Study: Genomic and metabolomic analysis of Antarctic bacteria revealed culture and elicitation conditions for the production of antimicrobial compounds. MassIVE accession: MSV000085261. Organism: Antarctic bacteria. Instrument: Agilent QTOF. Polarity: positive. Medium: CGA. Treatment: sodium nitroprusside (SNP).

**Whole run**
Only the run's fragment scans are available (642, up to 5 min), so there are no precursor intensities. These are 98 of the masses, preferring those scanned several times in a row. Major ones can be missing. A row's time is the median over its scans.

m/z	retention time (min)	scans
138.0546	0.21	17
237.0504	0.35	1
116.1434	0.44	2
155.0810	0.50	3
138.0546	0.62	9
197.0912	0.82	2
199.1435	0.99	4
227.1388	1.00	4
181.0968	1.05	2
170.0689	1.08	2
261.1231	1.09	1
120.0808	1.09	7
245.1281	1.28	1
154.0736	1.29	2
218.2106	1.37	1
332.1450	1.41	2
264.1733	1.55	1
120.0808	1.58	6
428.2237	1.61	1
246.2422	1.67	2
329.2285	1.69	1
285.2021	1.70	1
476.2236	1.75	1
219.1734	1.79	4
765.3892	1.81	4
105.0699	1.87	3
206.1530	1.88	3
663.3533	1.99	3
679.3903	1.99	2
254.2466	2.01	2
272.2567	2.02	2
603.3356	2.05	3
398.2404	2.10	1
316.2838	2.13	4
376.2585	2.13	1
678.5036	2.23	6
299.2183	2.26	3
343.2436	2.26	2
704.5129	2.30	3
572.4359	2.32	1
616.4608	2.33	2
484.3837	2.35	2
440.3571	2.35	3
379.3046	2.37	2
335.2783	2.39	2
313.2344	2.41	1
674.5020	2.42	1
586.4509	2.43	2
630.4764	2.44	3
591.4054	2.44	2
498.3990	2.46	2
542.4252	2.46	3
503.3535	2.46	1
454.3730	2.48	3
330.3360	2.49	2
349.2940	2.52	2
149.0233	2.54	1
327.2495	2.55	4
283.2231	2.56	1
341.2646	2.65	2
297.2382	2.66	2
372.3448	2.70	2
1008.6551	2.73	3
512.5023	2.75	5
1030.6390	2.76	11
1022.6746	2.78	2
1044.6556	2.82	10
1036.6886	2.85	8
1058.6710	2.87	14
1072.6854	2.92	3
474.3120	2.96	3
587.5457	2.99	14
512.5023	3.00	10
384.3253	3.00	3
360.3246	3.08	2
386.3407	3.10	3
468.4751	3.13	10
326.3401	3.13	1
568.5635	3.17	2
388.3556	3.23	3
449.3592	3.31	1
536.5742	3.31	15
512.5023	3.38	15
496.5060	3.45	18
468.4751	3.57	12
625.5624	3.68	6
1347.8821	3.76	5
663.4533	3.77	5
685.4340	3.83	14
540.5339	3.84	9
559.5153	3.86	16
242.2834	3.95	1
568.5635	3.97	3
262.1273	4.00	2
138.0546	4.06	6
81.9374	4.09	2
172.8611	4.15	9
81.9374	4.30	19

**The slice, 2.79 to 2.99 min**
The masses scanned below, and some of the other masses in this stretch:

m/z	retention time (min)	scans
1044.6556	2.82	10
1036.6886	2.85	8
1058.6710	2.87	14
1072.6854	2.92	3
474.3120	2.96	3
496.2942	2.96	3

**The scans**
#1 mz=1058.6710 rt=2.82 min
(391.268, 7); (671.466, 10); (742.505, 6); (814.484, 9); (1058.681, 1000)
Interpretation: Tentatively CCC(C)CCCCCCCCC1CC(O)=NC(CCC(=O)O)C(O)=NC(CC(C)C)C(O)=NC(CC(C)C)C(O)=NC(C(C)C)C(O)=NC(CC(=O)O)C(O)=NC(CC(C)C)C(O)=NC(CC(C)C)C(=O)O1 or a related isomer (C53H93N7O13, [M+Na]+). (p = 0.51)

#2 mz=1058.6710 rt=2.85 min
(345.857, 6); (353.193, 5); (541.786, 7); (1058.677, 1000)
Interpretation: Best ion formula, uncertain: C53H93N7NaO13+.

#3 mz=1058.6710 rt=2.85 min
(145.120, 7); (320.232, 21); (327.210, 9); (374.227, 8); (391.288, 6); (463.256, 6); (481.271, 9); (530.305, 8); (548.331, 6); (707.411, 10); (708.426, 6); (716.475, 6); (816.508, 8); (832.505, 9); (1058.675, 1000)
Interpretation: C53H93N7NaO13+; most likely C53H93N7O13 as [M+Na]+. No structure assigned. (p = 0.83)

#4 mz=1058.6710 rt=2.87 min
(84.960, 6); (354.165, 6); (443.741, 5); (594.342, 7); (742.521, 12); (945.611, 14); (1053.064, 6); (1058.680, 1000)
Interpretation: Tentatively Surfactin C, CC(C)CCCCCCCCCC1CC(O)=NC(CCC(=O)O)C(O)=NC(CC(C)C)C(O)=NC(CC(C)C)C(O)=NC(C(C)C)C(O)=NC(CC(=O)O)C(O)=NC(CC(C)C)C(O)=NC(CC(C)C)C(=O)O1 or a related isomer (C53H93N7O13, [M+Na]+). (p = 0.53)

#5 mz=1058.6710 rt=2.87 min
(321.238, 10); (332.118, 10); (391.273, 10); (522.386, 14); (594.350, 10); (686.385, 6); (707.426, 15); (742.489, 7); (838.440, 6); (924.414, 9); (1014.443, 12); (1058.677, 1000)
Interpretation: C53H93N7NaO13+; most likely C53H93N7O13 as [M+Na]+. No structure assigned. (p = 0.74) Class: Peptidomimetics.

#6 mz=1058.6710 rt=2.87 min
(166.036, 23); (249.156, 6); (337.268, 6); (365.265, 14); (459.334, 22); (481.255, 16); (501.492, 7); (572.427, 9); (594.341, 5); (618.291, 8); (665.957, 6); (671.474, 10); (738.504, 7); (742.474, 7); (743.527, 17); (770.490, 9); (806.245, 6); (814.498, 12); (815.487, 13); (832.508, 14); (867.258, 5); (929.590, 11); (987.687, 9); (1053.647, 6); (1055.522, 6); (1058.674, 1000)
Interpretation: C53H93N7NaO13+; most likely C53H93N7O13 as [M+Na]+. No structure assigned. (p = 0.89).
Peak assignments:
- 1058.674 C53H93N7NaO13+ (precursor)
- 501.492 C32H61N4+
Chance of each structure for C53H93N7O13 [M+Na]+:
- 13% Surfactin C, CC(C)CCCCCCCCCC1CC(O)=NC(CCC(=O)O)C(O)=NC(CC(C)C)C(O)=NC(CC(C)C)C(O)=NC(C(C)C)C(O)=NC(CC(=O)O)C(O)=NC(CC(C)C)C(O)=NC(CC(C)C)C(=O)O1
- 87% not listed

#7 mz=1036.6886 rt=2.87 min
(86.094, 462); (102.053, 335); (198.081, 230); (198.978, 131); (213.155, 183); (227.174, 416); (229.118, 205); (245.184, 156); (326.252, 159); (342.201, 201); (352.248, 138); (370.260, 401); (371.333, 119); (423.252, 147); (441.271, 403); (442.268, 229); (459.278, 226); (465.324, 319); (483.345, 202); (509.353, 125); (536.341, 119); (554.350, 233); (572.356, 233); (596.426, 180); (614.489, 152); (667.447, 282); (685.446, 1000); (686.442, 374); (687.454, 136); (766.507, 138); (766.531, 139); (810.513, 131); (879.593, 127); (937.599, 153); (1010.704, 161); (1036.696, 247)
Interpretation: Appears at about the same time as scan 1, and the two masses fit one molecule, C53H93N7O13, as [M+Na]+ there and [M+H]+ here. Without that clue: [M+H]+ of C53H93N7O13: Surfactin C, CC(C)CCCCCCCCCC1CC(O)=NC(CCC(=O)O)C(O)=NC(CC(C)C)C(O)=NC(CC(C)C)C(O)=NC(C(C)C)C(O)=NC(CC(=O)O)C(O)=NC(CC(C)C)C(O)=NC(CC(C)C)C(=O)O1, or an isomer much like it. (p = 0.93).
Peak assignments:
- 1036.696 C53H94N7O13+ (precursor)
- 245.184 C12H25N2O3+
- 227.174 C12H23N2O2+
Chance of each structure for C53H93N7O13 [M+H]+:
- 46% Surfactin C, CC(C)CCCCCCCCCC1CC(O)=NC(CCC(=O)O)C(O)=NC(CC(C)C)C(O)=NC(CC(C)C)C(O)=NC(C(C)C)C(O)=NC(CC(=O)O)C(O)=NC(CC(C)C)C(O)=NC(CC(C)C)C(=O)O1
- 16% CC(C)CCCCCCCCCCC1OC(=O)C(CC(C)C)NC(=O)C(CC(C)C)NC(=O)C(CC(=O)O)NC(=O)C(C(C)C)NC(=O)C(CC(C)C)NC(=O)C(CC(C)C)NC(=O)C(CCC(=O)O)NC1=O
- 6% CCC(C)CCCCCCCCC1CC(O)=NC(CCC(=O)O)C(O)=NC(CC(C)C)C(O)=NC(CC(C)C)C(O)=NC(C(C)C)C(O)=NC(CC(=O)O)C(O)=NC(CC(C)C)C(O)=NC(CC(C)C)C(=O)O1
- 5% CC(C)CCCCCCCCCC1CC(=O)OC(=O)CCC(N)C(=O)NC(CC(C)C)C(=O)NC(CC(C)C)C(=O)NC(C(C)C)C(=O)NC(CC(=O)O)C(=O)NC(CC(C)C)C(=O)NC(CC(C)C)C(=O)O1
- 5% CCC(C)CCCCCCCCC1CC(=O)NC(CCC(=O)O)C(=O)NC(CC(C)C)C(=O)NC(CC(C)C)C(=O)NC(C(C)C)C(=O)NC(CC(=O)O)C(=O)NC(CC(C)C)C(=O)NC(C(C)CC)C(=O)O1
- 22% not listed

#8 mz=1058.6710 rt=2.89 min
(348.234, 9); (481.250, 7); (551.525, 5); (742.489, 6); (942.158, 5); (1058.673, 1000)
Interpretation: Elutes with scan 7, and together they fit one molecule, C53H93N7O13, as [M+H]+ there and [M+Na]+ here. [M+Na]+ of C53H93N7O13; probably Surfactin C, CC(C)CCCCCCCCCC1CC(O)=NC(CCC(=O)O)C(O)=NC(CC(C)C)C(O)=NC(CC(C)C)C(O)=NC(C(C)C)C(O)=NC(CC(=O)O)C(O)=NC(CC(C)C)C(O)=NC(CC(C)C)C(=O)O1 or a near isomer. A better scan would help confirm this. (p = 0.76).
Chance of each structure for C53H93N7O13 [M+Na]+:
- 35% Surfactin C, CC(C)CCCCCCCCCC1CC(O)=NC(CCC(=O)O)C(O)=NC(CC(C)C)C(O)=NC(CC(C)C)C(O)=NC(C(C)C)C(O)=NC(CC(=O)O)C(O)=NC(CC(C)C)C(O)=NC(CC(C)C)C(=O)O1
- 3% CCC(C)CCCCCCCCC1CC(O)=NC(CCC(=O)O)C(O)=NC(CC(C)C)C(O)=NC(CC(C)C)C(O)=NC(C(C)C)C(O)=NC(CC(=O)O)C(O)=NC(CC(C)C)C(O)=NC(CC(C)C)C(=O)O1
- 62% not listed

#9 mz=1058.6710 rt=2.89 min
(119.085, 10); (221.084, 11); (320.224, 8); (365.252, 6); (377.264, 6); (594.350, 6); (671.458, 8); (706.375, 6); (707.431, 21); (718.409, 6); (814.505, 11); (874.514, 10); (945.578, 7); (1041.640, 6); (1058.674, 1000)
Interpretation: Elutes with scan 7, and the two masses fit one molecule, C53H93N7O13, as [M+H]+ there and [M+Na]+ here. From this scan alone: Tentatively Pumilacidin B, CC(C)CCCCCCCCCC1CC(=O)NC(CCC(=O)O)C(=O)NC(CC(C)C)C(=O)NC(CC(C)C)C(=O)NC(CC(C)C)C(=O)NC(CC(=O)O)C(=O)NC(CC(C)C)C(=O)NC(C(C)C)C(=O)O1 or a related isomer (C53H93N7O13, [M+Na]+). (p = 0.50).
Peak assignments:
- 1058.674 C53H93N7NaO13+ (precursor)
- 1041.640 C53H90N6NaO13+ (loss of NH3)
- 119.085 C9H11+

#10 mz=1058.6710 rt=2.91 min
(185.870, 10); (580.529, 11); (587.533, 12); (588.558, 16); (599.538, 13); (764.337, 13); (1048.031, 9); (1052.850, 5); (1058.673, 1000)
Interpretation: Appears at about the same time as scan 7, and together they fit one molecule, C53H93N7O13, as [M+H]+ there and [M+Na]+ here. Tentatively Surfactin C, CC(C)CCCCCCCCCC1CC(O)=NC(CCC(=O)O)C(O)=NC(CC(C)C)C(O)=NC(CC(C)C)C(O)=NC(C(C)C)C(O)=NC(CC(=O)O)C(O)=NC(CC(C)C)C(O)=NC(CC(C)C)C(=O)O1 or a related isomer (C53H93N7O13, [M+Na]+). (p = 0.61).
Peak assignments:
- 1058.673 C53H93N7NaO13+ (precursor)
- 764.337 C32H51N7NaO13+

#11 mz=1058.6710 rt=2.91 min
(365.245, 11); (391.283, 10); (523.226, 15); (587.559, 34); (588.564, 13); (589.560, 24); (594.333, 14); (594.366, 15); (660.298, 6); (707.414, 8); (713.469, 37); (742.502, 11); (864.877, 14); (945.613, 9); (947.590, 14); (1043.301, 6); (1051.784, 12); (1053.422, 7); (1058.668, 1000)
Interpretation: Elutes with scan 7, and the two masses fit one molecule, C53H93N7O13, as [M+H]+ there and [M+Na]+ here. The ion is then C53H93N7NaO13+.

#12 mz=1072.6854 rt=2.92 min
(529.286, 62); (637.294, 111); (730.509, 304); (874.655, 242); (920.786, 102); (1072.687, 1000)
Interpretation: Tentatively Surfactin D, CC(C)CCCCCCCCCCC1CC(=O)NC(CCC(=O)O)C(=O)NC(CC(C)C)C(=O)NC(CC(C)C)C(=O)NC(C(C)C)C(=O)NC(CC(=O)O)C(=O)NC(CC(C)C)C(=O)NC(CC(C)C)C(=O)O1 or a related isomer (C54H95N7O13, [M+Na]+). A better scan would help confirm this. (p = 0.69).
Chance of each structure for C54H95N7O13 [M+Na]+:
- 13% Surfactin D, CC(C)CCCCCCCCCCC1CC(=O)NC(CCC(=O)O)C(=O)NC(CC(C)C)C(=O)NC(CC(C)C)C(=O)NC(C(C)C)C(=O)NC(CC(=O)O)C(=O)NC(CC(C)C)C(=O)NC(CC(C)C)C(=O)O1
- 87% not listed

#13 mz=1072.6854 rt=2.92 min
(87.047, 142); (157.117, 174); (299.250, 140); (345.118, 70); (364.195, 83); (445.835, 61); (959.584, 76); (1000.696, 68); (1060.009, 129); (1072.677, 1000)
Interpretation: Tentatively Surfactin D, CC(C)CCCCCCCCCCC1CC(=O)NC(CCC(=O)O)C(=O)NC(CC(C)C)C(=O)NC(CC(C)C)C(=O)NC(C(C)C)C(=O)NC(CC(=O)O)C(=O)NC(CC(C)C)C(=O)NC(CC(C)C)C(=O)O1 or a related isomer (C54H95N7O13, [M+Na]+). A better scan would help confirm this. (p = 0.69).
Chance of each structure for C54H95N7O13 [M+Na]+:
- 13% Surfactin D, CC(C)CCCCCCCCCCC1CC(=O)NC(CCC(=O)O)C(=O)NC(CC(C)C)C(=O)NC(CC(C)C)C(=O)NC(C(C)C)C(=O)NC(CC(=O)O)C(=O)NC(CC(C)C)C(=O)NC(CC(C)C)C(=O)O1
- 87% not listed

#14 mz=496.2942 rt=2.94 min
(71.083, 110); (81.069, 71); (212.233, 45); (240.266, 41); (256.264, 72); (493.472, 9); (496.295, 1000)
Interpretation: Best ion formula, uncertain: C28H44NNaO3P+. Another ion of the same compound would help confirm this.

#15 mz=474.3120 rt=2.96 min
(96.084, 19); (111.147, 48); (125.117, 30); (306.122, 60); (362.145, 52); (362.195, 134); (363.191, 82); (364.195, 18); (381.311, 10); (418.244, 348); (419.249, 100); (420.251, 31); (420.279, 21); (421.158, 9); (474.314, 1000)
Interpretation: Best ion formula, uncertain: C28H45NO3P+. A better scan would help confirm this.

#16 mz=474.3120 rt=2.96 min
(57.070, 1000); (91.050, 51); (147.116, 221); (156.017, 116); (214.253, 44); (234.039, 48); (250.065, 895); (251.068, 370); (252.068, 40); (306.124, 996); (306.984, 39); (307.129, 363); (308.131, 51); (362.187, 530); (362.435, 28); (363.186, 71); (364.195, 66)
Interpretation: C28H45NO3P+; most likely C28H44NO3P as [M+H]+. No structure assigned. (p = 0.75). Class: Benzene and substituted derivatives.
Peak assignments:
- 362.187 C20H29NO3P+ (loss of C8H16)
- 306.124 C16H21NO3P+ (loss of C12H24)
- 214.253 C14H32N+
- 147.116 C11H15+
- 57.070 C4H9+
Chance of each structure for C28H44NO3P [M+H]+:
- 18% CC(C)(C)c1ccc(OP(N)(=O)Oc2ccc(C(C)(C)C)cc2C(C)(C)C)c(C(C)(C)C)c1 (in silico)
- 82% not listed

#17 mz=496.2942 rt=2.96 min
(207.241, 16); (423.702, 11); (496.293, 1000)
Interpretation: Appears at about the same time as scan 16, and the two masses fit one molecule, C28H44NO3P, as [M+H]+ there and [M+Na]+ here. So this ion is probably C28H44NNaO3P+.

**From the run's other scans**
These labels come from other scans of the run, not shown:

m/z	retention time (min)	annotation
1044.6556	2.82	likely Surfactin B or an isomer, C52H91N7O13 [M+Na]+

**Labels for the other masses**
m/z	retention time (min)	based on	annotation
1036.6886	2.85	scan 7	Surfactin C or an isomer, C53H93N7O13 [M+H]+
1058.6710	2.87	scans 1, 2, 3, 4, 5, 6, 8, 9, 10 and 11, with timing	probably [M+Na]+ of the molecule that gives 1036.6886 (Surfactin C or an isomer)
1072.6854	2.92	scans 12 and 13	tentatively Surfactin D or an isomer, C54H95N7O13 [M+Na]+
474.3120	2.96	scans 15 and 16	probably C28H44NO3P [M+H]+
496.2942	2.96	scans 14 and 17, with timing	probably [M+Na]+ of the molecule that gives 474.3120 (C28H44NO3P)

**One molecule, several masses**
- At 2.85 min, 2 masses probably come from one molecule, Surfactin C or an isomer (C53H93N7O13): 1036.6886 [M+H]+ and 1058.6710 [M+Na]+.
- At 2.96 min, 2 masses probably come from one molecule, C28H44NO3P: 474.3120 [M+H]+ and 496.2942 [M+Na]+.